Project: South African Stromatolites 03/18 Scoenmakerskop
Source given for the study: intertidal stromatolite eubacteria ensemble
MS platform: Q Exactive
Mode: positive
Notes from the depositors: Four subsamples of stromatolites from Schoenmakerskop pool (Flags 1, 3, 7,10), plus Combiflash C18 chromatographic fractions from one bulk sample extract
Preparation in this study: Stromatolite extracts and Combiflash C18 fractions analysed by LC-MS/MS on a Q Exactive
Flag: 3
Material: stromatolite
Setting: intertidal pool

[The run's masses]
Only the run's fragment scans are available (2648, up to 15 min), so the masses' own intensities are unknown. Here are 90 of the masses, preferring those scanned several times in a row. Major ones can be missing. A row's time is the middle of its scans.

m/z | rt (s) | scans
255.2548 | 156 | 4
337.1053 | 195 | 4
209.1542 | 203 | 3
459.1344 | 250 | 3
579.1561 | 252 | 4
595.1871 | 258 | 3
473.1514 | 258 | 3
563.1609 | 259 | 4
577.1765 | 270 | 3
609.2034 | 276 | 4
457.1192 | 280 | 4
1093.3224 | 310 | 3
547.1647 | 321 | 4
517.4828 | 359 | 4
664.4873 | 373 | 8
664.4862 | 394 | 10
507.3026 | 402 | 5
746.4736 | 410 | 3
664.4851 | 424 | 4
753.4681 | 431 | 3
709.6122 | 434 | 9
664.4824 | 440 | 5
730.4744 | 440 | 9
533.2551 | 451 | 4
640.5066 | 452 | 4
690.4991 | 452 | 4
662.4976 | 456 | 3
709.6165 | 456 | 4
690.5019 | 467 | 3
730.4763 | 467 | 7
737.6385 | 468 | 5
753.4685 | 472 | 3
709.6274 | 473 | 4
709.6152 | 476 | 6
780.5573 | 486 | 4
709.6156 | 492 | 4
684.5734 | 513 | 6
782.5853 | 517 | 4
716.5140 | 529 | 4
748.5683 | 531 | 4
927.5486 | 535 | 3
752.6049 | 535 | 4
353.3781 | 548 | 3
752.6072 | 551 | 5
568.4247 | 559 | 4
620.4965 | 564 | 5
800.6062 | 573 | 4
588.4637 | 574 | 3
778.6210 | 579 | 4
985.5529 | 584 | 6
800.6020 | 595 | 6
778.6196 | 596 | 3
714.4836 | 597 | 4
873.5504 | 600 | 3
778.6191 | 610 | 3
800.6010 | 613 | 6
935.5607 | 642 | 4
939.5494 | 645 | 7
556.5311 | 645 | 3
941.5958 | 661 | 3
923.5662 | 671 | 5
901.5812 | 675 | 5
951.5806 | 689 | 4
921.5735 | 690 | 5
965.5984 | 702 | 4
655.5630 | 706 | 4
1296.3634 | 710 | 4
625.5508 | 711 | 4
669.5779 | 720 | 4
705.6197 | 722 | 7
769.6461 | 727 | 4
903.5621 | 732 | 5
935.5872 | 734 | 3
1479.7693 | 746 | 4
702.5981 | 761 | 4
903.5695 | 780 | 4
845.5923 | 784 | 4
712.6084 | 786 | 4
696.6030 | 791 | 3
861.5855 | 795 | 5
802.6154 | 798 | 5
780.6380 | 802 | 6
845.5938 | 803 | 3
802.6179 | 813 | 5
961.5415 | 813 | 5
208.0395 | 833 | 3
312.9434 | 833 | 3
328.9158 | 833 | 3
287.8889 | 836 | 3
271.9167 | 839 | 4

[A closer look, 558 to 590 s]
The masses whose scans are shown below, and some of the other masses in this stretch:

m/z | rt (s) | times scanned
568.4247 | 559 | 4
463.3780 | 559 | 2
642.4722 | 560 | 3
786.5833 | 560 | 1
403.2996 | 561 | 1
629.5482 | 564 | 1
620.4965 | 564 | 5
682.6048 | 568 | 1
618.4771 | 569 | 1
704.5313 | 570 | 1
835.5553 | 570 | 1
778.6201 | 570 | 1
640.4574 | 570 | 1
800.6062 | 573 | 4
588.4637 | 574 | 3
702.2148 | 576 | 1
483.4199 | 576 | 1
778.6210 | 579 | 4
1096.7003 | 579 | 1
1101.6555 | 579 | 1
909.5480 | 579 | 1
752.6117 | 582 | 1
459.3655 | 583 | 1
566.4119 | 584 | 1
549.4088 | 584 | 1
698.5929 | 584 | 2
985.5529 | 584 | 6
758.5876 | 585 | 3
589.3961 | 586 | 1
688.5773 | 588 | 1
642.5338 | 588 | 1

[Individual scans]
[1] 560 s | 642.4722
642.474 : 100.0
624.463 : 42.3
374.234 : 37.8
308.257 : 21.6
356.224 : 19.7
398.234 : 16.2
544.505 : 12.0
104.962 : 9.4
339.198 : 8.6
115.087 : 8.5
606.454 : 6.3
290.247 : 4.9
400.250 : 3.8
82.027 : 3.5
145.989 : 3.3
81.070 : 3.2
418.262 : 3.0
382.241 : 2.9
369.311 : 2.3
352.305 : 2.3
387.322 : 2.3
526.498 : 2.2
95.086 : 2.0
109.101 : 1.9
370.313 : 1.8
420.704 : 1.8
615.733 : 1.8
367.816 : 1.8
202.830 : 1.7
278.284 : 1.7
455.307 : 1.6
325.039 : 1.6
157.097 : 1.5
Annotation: Tentatively Sulfobacin A, CC(C)CCCCCCCCCCCC(O)CC(=O)NC(CS(=O)(=O)O)C(O)CCCCCCCCCCCC(C)C or a related isomer (C34H69NO6S, [M+Na]+). (p = 0.52).
Peaks: m/z 81.070 C6H9+; m/z 82.027 C2H5NNaO+; m/z 95.086 C7H11+; m/z 104.962 H2NaO3S+; m/z 109.101 C8H13+; m/z 145.989 C2H5NNaO3S+; m/z 352.305 C22H42NS+; m/z 356.224 C17H35NNaO3S+; m/z 370.313 C22H44NOS+; m/z 382.241 C19H37NNaO3S+; m/z 398.234 C19H37NNaO4S+; m/z 400.250 C19H39NNaO4S+; m/z 544.505 C34H67NNaO2+ loss of H2O4S; m/z 624.463 C34H67NNaO5S+ loss of H2O; m/z 642.474 precursor

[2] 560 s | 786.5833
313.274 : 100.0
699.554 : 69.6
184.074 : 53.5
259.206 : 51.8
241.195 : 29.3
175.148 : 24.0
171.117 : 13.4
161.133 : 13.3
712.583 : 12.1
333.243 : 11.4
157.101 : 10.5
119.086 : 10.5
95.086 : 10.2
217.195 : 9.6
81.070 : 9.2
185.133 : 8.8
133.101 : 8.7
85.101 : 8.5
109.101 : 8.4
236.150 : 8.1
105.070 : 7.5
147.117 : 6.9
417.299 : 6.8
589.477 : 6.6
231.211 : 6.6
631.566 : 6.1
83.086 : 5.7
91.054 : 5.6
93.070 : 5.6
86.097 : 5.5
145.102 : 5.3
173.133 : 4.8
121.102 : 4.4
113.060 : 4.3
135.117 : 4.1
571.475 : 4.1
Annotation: Neutral losses: C2H2O3 to 712.583. By mass alone: 171.117 C13H15+, 161.133 C12H17+, 157.101 C12H13+, 147.117 C11H15+, 145.102 C11H13+, 133.101 C10H13+, 119.086 C9H11+, 109.101 C8H13+, 105.070 C8H9+, 95.086 C7H11+, 93.070 C7H9+, 91.054 C7H7+, 86.097 C5H12N+, 85.101 C6H13+, 83.086 C6H11+, 81.070 C6H9+. No formula scored well. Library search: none.

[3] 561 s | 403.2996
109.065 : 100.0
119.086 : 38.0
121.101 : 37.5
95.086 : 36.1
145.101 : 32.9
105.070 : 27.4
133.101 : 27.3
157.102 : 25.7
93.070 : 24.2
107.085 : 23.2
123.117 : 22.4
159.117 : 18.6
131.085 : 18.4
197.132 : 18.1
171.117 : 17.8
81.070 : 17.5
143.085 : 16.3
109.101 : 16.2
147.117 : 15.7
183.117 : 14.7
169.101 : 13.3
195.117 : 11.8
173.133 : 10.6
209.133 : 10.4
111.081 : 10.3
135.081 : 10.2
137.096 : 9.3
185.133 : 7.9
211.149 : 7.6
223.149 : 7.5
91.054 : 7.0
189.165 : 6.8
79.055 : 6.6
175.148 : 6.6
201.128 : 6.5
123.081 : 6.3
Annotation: Ranked ion formulas (unconfirmed): C29H39O+, score 0.72; C21H43N2O3S+, score 0.22. If C29H39O+: fragments: 223.149 C17H19+, 211.149 C16H19+, 209.133 C16H17+, 201.128 C14H17O+, 197.132 C15H17+, 195.117 C15H15+, 189.165 C14H21+, 185.133 C14H17+, 183.117 C14H15+, 175.148 C13H19+, 173.133 C13H17+, 171.117 C13H15+, 169.101 C13H13+, 159.117 C12H15+, 157.102 C12H13+, 147.117 C11H15+, 145.101 C11H13+, 143.085 C11H11+, 137.096 C9H13O+, 135.081 C9H11O+, 133.101 C10H13+, 131.085 C10H11+, 123.117 C9H15+, 123.081 C8H11O+, 121.101 C9H13+, 119.086 C9H11+, 111.081 C7H11O+, 109.101 C8H13+, 109.065 C7H9O+, 107.085 C8H11+, 105.070 C8H9+, 95.086 C7H11+, 93.070 C7H9+, 91.054 C7H7+, 81.070 C6H9+, 79.055 C6H7+. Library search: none.

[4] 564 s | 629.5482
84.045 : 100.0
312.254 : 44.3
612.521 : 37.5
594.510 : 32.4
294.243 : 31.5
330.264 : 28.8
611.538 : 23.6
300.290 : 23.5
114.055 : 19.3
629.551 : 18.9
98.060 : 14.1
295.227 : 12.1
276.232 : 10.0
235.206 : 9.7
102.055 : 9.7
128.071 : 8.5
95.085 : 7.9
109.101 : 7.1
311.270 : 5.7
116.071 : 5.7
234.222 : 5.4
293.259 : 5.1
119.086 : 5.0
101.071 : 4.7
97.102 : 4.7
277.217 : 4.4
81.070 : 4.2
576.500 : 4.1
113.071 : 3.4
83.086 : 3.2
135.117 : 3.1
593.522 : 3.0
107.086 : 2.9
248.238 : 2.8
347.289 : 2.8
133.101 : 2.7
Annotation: C36H73N2O6+; most likely C36H72N2O6 as [M+H]+. No structure assigned. (p = 0.76).
Peaks: m/z 81.070 C6H9+; m/z 84.045 C4H6NO+; m/z 95.085 C7H11+; m/z 97.102 C7H13+; m/z 98.060 C5H8NO+; m/z 101.071 C4H9N2O+; m/z 102.055 C4H8NO2+; m/z 109.101 C8H13+; m/z 114.055 C5H8NO2+; m/z 116.071 C5H10NO2+; m/z 119.086 C9H11+; m/z 128.071 C6H10NO2+; m/z 234.222 C16H28N+; m/z 235.206 C16H27O+; m/z 276.232 C18H30NO+; m/z 277.217 C18H29O2+; m/z 293.259 C18H33N2O+; m/z 294.243 C18H32NO2+; m/z 295.227 C18H31O3+; m/z 300.290 C18H38NO2+; m/z 311.270 C18H35N2O2+; m/z 312.254 C18H34NO3+; m/z 330.264 C18H36NO4+; m/z 576.500 C36H66NO4+ loss of 2 H2O + NH3; m/z 594.510 C36H68NO5+ loss of H2O + NH3; m/z 611.538 C36H71N2O5+ loss of H2O; m/z 612.521 C36H70NO6+ loss of NH3; m/z 629.551 precursor

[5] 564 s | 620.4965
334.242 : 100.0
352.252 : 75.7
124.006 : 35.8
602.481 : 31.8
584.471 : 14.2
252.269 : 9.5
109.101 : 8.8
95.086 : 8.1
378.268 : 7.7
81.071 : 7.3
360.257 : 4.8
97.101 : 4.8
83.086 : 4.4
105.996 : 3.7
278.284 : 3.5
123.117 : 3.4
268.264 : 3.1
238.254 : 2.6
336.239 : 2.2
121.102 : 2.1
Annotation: C34H70NO6S+; most likely C34H69NO6S as [M+H]+. No structure assigned. (p = 0.84). Class: Fatty Acyls. A better scan would help confirm this.
Peaks: m/z 81.071 C6H9+; m/z 83.086 C6H11+; m/z 95.086 C7H11+; m/z 97.101 C7H13+; m/z 109.101 C8H13+; m/z 124.006 C2H6NO3S+; m/z 252.269 C17H34N+; m/z 334.242 C17H36NO3S+; m/z 352.252 C17H38NO4S+; m/z 360.257 C19H38NO3S+; m/z 378.268 C19H40NO4S+; m/z 584.471 C34H66NO4S+ loss of 2 H2O; m/z 602.481 C34H68NO5S+ loss of H2O
Ranked candidates for C34H69NO6S [M+H]+: Sulfobacin A, CC(C)CCCCCCCCCCCC(O)CC(=O)NC(CS(=O)(=O)O)C(O)CCCCCCCCCCCC(C)C (0.34); CCCCCCCCCCCCCCCC(O)C(=O)NC(CS(=O)(=O)O)C(O)CCCCCCCCCCCCCC (0.06); not listed (0.60)

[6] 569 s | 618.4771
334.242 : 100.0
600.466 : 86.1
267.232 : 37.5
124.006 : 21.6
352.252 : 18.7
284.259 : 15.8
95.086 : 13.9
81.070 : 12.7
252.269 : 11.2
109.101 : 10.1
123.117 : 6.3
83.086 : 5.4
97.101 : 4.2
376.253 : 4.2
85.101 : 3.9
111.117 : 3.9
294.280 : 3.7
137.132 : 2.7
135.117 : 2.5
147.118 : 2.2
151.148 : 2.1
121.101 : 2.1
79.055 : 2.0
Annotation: C34H68NO6S+; most likely C34H67NO6S as [M+H]+. No structure assigned. (p = 0.92). Class: Fatty Acyls.
Peaks: m/z 81.070 C6H9+; m/z 83.086 C6H11+; m/z 95.086 C7H11+; m/z 97.101 C7H13+; m/z 109.101 C8H13+; m/z 123.117 C9H15+; m/z 124.006 C2H6NO3S+; m/z 252.269 C17H34N+; m/z 267.232 C17H31O2+; m/z 284.259 C17H34NO2+; m/z 334.242 C17H36NO3S+; m/z 352.252 C17H38NO4S+; m/z 376.253 C19H38NO4S+; m/z 600.466 C34H66NO5S+ loss of H2O
Ranked candidates for C34H67NO6S [M+H]+: CC(C)CCCCCCCCCCCC(=O)CC(=O)NC(CS(=O)(=O)O)C(O)CCCCCCCCCCCC(C)C (in silico) (0.10); not listed (0.90)

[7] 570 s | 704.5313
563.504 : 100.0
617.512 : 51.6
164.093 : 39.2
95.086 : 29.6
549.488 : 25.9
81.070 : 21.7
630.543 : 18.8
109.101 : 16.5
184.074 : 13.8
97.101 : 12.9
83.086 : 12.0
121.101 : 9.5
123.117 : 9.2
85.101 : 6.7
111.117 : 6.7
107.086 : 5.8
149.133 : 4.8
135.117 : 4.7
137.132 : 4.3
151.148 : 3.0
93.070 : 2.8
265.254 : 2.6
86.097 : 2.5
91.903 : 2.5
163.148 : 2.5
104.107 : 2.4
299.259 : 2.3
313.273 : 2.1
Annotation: Best ion formula, uncertain: C38H74NO10+. This spectrum alone may not be enough to confirm it. (p = 0.65).
Peaks: m/z 81.070 C6H9+; m/z 83.086 C6H11+; m/z 85.101 C6H13+; m/z 95.086 C7H11+; m/z 97.101 C7H13+; m/z 107.086 C8H11+; m/z 109.101 C8H13+; m/z 111.117 C8H15+; m/z 121.101 C9H13+; m/z 123.117 C9H15+; m/z 135.117 C10H15+; m/z 137.132 C10H17+; m/z 149.133 C11H17+; m/z 549.488 C35H65O4+; m/z 563.504 C36H67O4+

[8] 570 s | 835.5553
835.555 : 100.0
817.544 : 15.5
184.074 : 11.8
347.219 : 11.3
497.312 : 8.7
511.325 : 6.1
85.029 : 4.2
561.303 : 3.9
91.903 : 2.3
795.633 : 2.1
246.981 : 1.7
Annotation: Neutral losses: H2O to 817.544. By mass alone: 85.029 C4H5O2+. No formula scored well. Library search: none.

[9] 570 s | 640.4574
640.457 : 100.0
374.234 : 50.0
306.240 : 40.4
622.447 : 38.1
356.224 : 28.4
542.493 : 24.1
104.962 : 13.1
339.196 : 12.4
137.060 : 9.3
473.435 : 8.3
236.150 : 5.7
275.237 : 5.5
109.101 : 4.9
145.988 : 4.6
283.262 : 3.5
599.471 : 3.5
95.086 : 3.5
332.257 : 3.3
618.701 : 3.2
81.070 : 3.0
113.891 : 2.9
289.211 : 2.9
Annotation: Appears at about the same time as scan 6, and together they fit one molecule, C34H67NO6S, as [M+H]+ there and [M+Na]+ here. Tentatively CCCCCCCCCCCCC=CCCCCCCCCC(O)C(=O)NC(CS(=O)(=O)O)C(O)CCCCCCC or a related isomer (C34H67NO6S, [M+Na]+). (p = 0.52). Class: Fatty Acyls. This ion alone may not settle the call.
Peaks: m/z 81.070 C6H9+; m/z 95.086 C7H11+; m/z 104.962 H2NaO3S+; m/z 109.101 C8H13+; m/z 137.060 C8H9O2+; m/z 145.988 C2H5NNaO3S+; m/z 236.150 C10H22NO5+; m/z 283.262 C18H35O2+; m/z 306.240 C17H33NNaO2+; m/z 542.493 C34H65NNaO2+ loss of H2O4S; m/z 622.447 C34H65NNaO5S+ loss of H2O; m/z 640.457 precursor

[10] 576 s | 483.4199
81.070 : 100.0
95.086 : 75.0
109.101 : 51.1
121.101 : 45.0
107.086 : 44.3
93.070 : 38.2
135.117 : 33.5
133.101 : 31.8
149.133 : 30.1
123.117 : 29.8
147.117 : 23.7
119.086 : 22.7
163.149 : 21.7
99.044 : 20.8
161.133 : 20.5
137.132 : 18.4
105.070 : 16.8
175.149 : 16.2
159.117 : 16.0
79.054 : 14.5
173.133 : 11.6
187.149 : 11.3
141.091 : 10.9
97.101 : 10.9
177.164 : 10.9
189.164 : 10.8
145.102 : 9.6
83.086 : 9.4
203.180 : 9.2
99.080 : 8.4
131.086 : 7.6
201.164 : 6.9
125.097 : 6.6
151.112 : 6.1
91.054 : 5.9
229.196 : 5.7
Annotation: Level 3: related to the [M+H-2H2O]+ ion of Protopanaxadiol, CC(C)=CCCC(C)(O)C1CCC2(C)C1C(O)CC1C3(C)CCC(O)C(C)(C)C3CCC12C, with +C3H6O (+58.0419 Da). That gives C33H55O2+. The link is tentative.
Peaks: m/z 79.054 C6H7+; m/z 81.070 C6H9+; m/z 83.086 C6H11+; m/z 91.054 C7H7+; m/z 93.070 C7H9+; m/z 95.086 C7H11+; m/z 97.101 C7H13+; m/z 105.070 C8H9+; m/z 107.086 C8H11+; m/z 109.101 C8H13+; m/z 119.086 C9H11+; m/z 121.101 C9H13+; m/z 123.117 C9H15+; m/z 125.097 C8H13O+; m/z 131.086 C10H11+; m/z 133.101 C10H13+; m/z 135.117 C10H15+; m/z 137.132 C10H17+; m/z 145.102 C11H13+; m/z 147.117 C11H15+; m/z 149.133 C11H17+; m/z 151.112 C10H15O+; m/z 159.117 C12H15+; m/z 161.133 C12H17+; m/z 163.149 C12H19+; m/z 173.133 C13H17+; m/z 175.149 C13H19+; m/z 177.164 C13H21+; m/z 187.149 C14H19+; m/z 189.164 C14H21+; m/z 201.164 C15H21+; m/z 203.180 C15H23+; m/z 229.196 C17H25+

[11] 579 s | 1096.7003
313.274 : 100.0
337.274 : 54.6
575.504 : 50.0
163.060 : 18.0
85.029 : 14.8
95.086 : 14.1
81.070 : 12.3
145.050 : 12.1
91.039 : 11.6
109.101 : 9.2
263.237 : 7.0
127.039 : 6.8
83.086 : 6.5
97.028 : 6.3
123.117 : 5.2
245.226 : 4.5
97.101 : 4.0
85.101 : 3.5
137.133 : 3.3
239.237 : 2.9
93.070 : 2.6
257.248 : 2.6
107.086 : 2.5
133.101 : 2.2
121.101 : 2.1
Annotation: By mass alone: 123.117 C9H15+, 109.101 C8H13+, 95.086 C7H11+, 91.039 C3H7O3+, 85.029 C4H5O2+, 83.086 C6H11+, 81.070 C6H9+. No formula scored well. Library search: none.

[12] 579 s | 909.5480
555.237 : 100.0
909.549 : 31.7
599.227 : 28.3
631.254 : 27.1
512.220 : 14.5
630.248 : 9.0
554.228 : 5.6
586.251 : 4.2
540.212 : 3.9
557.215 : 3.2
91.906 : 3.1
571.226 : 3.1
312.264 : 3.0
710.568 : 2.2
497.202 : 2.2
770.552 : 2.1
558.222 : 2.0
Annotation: Best ion formula, uncertain: C55H74N4NaO6+. A better scan would help confirm this. (p = 0.73).
Peaks: m/z 599.227 C34H32N4NaO5+; m/z 909.549 precursor

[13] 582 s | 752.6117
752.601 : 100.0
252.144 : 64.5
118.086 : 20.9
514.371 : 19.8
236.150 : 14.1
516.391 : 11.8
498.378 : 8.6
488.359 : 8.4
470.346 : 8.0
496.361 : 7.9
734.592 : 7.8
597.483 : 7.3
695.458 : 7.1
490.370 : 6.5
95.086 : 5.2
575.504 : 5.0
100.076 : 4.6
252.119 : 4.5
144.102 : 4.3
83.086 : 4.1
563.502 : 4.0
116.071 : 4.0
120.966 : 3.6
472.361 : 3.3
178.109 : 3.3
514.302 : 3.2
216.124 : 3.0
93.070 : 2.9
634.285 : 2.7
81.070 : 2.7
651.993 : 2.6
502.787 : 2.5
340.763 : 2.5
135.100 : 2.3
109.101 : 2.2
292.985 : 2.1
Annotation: By mass alone: 118.086 C5H12NO2+, 116.071 C5H10NO2+, 95.086 C7H11+, 83.086 C6H11+. No formula scored well. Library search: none.

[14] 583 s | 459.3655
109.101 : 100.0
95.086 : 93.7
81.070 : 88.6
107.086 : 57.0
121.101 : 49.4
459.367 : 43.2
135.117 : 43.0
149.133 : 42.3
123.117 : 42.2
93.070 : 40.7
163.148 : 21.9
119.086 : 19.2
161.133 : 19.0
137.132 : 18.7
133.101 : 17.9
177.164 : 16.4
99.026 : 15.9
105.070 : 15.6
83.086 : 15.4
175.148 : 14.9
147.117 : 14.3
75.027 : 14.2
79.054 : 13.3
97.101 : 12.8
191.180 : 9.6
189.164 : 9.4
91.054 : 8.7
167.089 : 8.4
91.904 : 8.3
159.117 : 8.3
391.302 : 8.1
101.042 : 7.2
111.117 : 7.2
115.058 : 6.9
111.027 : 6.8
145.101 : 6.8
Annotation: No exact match. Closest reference: Protopanaxadiol, CC(C)=CCCC(C)(O)C1CCC2(C)C1C(O)CC1C3(C)CCC(O)C(C)(C)C3CCC12C ([M+H-H2O]+ 443.3884), shifted by +15.9772 (+S -O). That gives C30H51OS+. The formula is firmer than the structure.
Peaks: m/z 79.054 C6H7+; m/z 81.070 C6H9+; m/z 83.086 C6H11+; m/z 91.054 C7H7+; m/z 93.070 C7H9+; m/z 95.086 C7H11+; m/z 97.101 C7H13+; m/z 105.070 C8H9+; m/z 107.086 C8H11+; m/z 109.101 C8H13+; m/z 111.117 C8H15+; m/z 115.058 C6H11S+; m/z 119.086 C9H11+; m/z 121.101 C9H13+; m/z 123.117 C9H15+; m/z 133.101 C10H13+; m/z 135.117 C10H15+; m/z 137.132 C10H17+; m/z 145.101 C11H13+; m/z 147.117 C11H15+; m/z 149.133 C11H17+; m/z 159.117 C12H15+; m/z 161.133 C12H17+; m/z 163.148 C12H19+; m/z 175.148 C13H19+; m/z 177.164 C13H21+; m/z 189.164 C14H21+; m/z 191.180 C14H23+; m/z 459.367 precursor

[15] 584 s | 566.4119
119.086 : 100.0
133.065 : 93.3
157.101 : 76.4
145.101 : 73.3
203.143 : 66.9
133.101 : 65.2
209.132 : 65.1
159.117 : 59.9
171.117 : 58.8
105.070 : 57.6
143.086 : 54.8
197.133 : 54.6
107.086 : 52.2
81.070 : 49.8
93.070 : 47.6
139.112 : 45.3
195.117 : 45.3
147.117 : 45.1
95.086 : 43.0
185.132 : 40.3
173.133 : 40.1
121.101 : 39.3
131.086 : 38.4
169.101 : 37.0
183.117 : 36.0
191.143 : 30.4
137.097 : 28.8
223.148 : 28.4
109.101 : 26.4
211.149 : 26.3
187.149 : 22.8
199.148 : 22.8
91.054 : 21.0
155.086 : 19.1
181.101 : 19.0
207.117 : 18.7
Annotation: By mass alone: 173.133 C13H17+, 171.117 C13H15+, 169.101 C13H13+, 159.117 C12H15+, 157.101 C12H13+, 155.086 C12H11+, 147.117 C11H15+, 145.101 C11H13+, 143.086 C11H11+, 133.101 C10H13+, 131.086 C10H11+, 121.101 C9H13+, 119.086 C9H11+, 109.101 C8H13+, 107.086 C8H11+, 105.070 C8H9+, 95.086 C7H11+, 93.070 C7H9+, 91.054 C7H7+, 81.070 C6H9+. Possible markers: 91.054 (benzyl or tropylium). No formula scored well. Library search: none.

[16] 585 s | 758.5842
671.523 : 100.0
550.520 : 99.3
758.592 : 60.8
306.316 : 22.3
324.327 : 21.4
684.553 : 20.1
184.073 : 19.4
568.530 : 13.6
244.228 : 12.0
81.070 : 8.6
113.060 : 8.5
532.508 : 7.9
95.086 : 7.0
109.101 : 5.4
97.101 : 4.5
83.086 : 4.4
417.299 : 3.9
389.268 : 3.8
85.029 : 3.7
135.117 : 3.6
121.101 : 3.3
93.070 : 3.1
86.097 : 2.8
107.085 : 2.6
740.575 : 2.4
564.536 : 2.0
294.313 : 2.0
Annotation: By mass alone: 109.101 C8H13+, 95.086 C7H11+, 81.070 C6H9+. Ranked ion formulas (unconfirmed): C46H81NO5P+, score 0.28. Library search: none.

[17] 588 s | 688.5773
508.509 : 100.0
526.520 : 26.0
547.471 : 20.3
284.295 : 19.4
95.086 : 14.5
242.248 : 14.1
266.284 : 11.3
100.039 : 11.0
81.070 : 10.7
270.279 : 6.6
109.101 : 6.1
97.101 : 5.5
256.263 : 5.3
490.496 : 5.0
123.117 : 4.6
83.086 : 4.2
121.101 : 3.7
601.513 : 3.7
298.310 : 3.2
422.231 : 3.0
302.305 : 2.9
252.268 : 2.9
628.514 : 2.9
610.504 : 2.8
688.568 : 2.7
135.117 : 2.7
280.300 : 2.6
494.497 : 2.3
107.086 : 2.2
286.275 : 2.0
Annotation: Tentatively the lipid HexCer 33:0;O2 (C39H77NO8, [M+H]+). (p = 0.59).
Peaks: m/z 81.070 C6H9+; m/z 83.086 C6H11+; m/z 95.086 C7H11+; m/z 97.101 C7H13+; m/z 100.039 C4H6NO2+; m/z 109.101 C8H13+; m/z 123.117 C9H15+; m/z 242.248 C15H32NO+; m/z 256.263 C16H34NO+; m/z 266.284 C18H36N+; m/z 270.279 C17H36NO+; m/z 284.295 C18H38NO+; m/z 490.496 C33H64NO+; m/z 508.509 C33H66NO2+; m/z 526.520 C33H68NO3+; m/z 688.568 precursor

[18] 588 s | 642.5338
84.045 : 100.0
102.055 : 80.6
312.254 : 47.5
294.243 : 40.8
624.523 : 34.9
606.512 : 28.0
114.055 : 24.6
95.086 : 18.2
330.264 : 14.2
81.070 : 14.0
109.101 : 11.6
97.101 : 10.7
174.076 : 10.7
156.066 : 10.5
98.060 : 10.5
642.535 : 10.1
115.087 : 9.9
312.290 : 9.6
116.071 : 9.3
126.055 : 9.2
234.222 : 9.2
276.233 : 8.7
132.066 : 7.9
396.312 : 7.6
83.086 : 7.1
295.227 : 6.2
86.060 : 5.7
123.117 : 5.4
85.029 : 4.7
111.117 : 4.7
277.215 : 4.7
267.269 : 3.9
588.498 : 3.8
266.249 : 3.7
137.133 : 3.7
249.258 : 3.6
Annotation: Ion formula C37H72NO7+; adduct and structure open. (p = 0.98).
Peaks: m/z 81.070 C6H9+; m/z 83.086 C6H11+; m/z 84.045 C4H6NO+; m/z 85.029 C4H5O2+; m/z 86.060 C4H8NO+; m/z 95.086 C7H11+; m/z 97.101 C7H13+; m/z 98.060 C5H8NO+; m/z 102.055 C4H8NO2+; m/z 109.101 C8H13+; m/z 111.117 C8H15+; m/z 114.055 C5H8NO2+; m/z 116.071 C5H10NO2+; m/z 123.117 C9H15+; m/z 126.055 C6H8NO2+; m/z 132.066 C5H10NO3+; m/z 156.066 C7H10NO3+; m/z 174.076 C7H12NO4+; m/z 234.222 C16H28N+; m/z 276.233 C18H30NO+; m/z 277.215 C18H29O2+; m/z 294.243 C18H32NO2+; m/z 295.227 C18H31O3+; m/z 312.254 C18H34NO3+; m/z 312.290 C19H38NO2+; m/z 330.264 C18H36NO4+; m/z 396.312 C23H42NO4+; m/z 606.512 C37H68NO5+ loss of 2 H2O; m/z 624.523 C37H70NO6+ loss of H2O; m/z 642.535 precursor

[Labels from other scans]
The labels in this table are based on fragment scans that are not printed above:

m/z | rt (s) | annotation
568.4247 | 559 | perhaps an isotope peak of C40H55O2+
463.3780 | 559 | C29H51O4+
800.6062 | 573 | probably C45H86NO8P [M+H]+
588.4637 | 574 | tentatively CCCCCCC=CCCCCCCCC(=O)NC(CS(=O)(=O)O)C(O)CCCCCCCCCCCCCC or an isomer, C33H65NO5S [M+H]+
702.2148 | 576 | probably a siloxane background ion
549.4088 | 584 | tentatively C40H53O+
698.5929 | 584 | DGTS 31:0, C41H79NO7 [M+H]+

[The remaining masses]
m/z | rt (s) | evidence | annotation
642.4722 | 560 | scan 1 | tentatively Sulfobacin A or an isomer, C34H69NO6S [M+Na]+
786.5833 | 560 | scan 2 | unlabelled
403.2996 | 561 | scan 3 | unlabelled
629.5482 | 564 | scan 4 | probably C36H72N2O6 [M+H]+
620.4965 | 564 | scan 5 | probably C34H69NO6S [M+H]+
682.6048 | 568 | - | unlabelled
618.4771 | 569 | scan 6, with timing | probably [M+H]+ of the molecule that gives 640.4574 (C34H67NO6S)
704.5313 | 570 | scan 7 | tentatively C38H74NO10+
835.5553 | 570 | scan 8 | unlabelled
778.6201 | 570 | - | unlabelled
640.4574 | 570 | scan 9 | tentatively CCCCCCCCCCCCC=CCCCCCCCCC(O)C(=O)NC(CS(=O)(=O)O)C(O)CCCCCCC or an isomer, C34H67NO6S [M+Na]+
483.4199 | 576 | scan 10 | C33H55O2+
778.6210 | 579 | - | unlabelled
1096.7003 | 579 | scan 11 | unlabelled
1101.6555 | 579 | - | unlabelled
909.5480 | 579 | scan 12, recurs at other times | tentatively C55H74N4NaO6+ (perhaps background, or a peak's tail)
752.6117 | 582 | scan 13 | unlabelled
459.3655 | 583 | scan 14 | C30H51OS+
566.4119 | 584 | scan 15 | unlabelled
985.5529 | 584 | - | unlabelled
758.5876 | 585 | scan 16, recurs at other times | unlabelled (perhaps background, or a peak's tail)
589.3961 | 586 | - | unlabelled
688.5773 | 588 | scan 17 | tentatively HexCer 33:0;O2, C39H77NO8 [M+H]+
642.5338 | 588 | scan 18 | C37H72NO7+

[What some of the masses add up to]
- At 570 s, 2 masses probably come from one molecule, tentatively CCCCCCCCCCCCC=CCCCCCCCCC(O)C(=O)NC(CS(=O)(=O)O)C(O)CCCCCCC or an isomer (C34H67NO6S): 640.4574 [M+Na]+ and 618.4771 [M+H]+.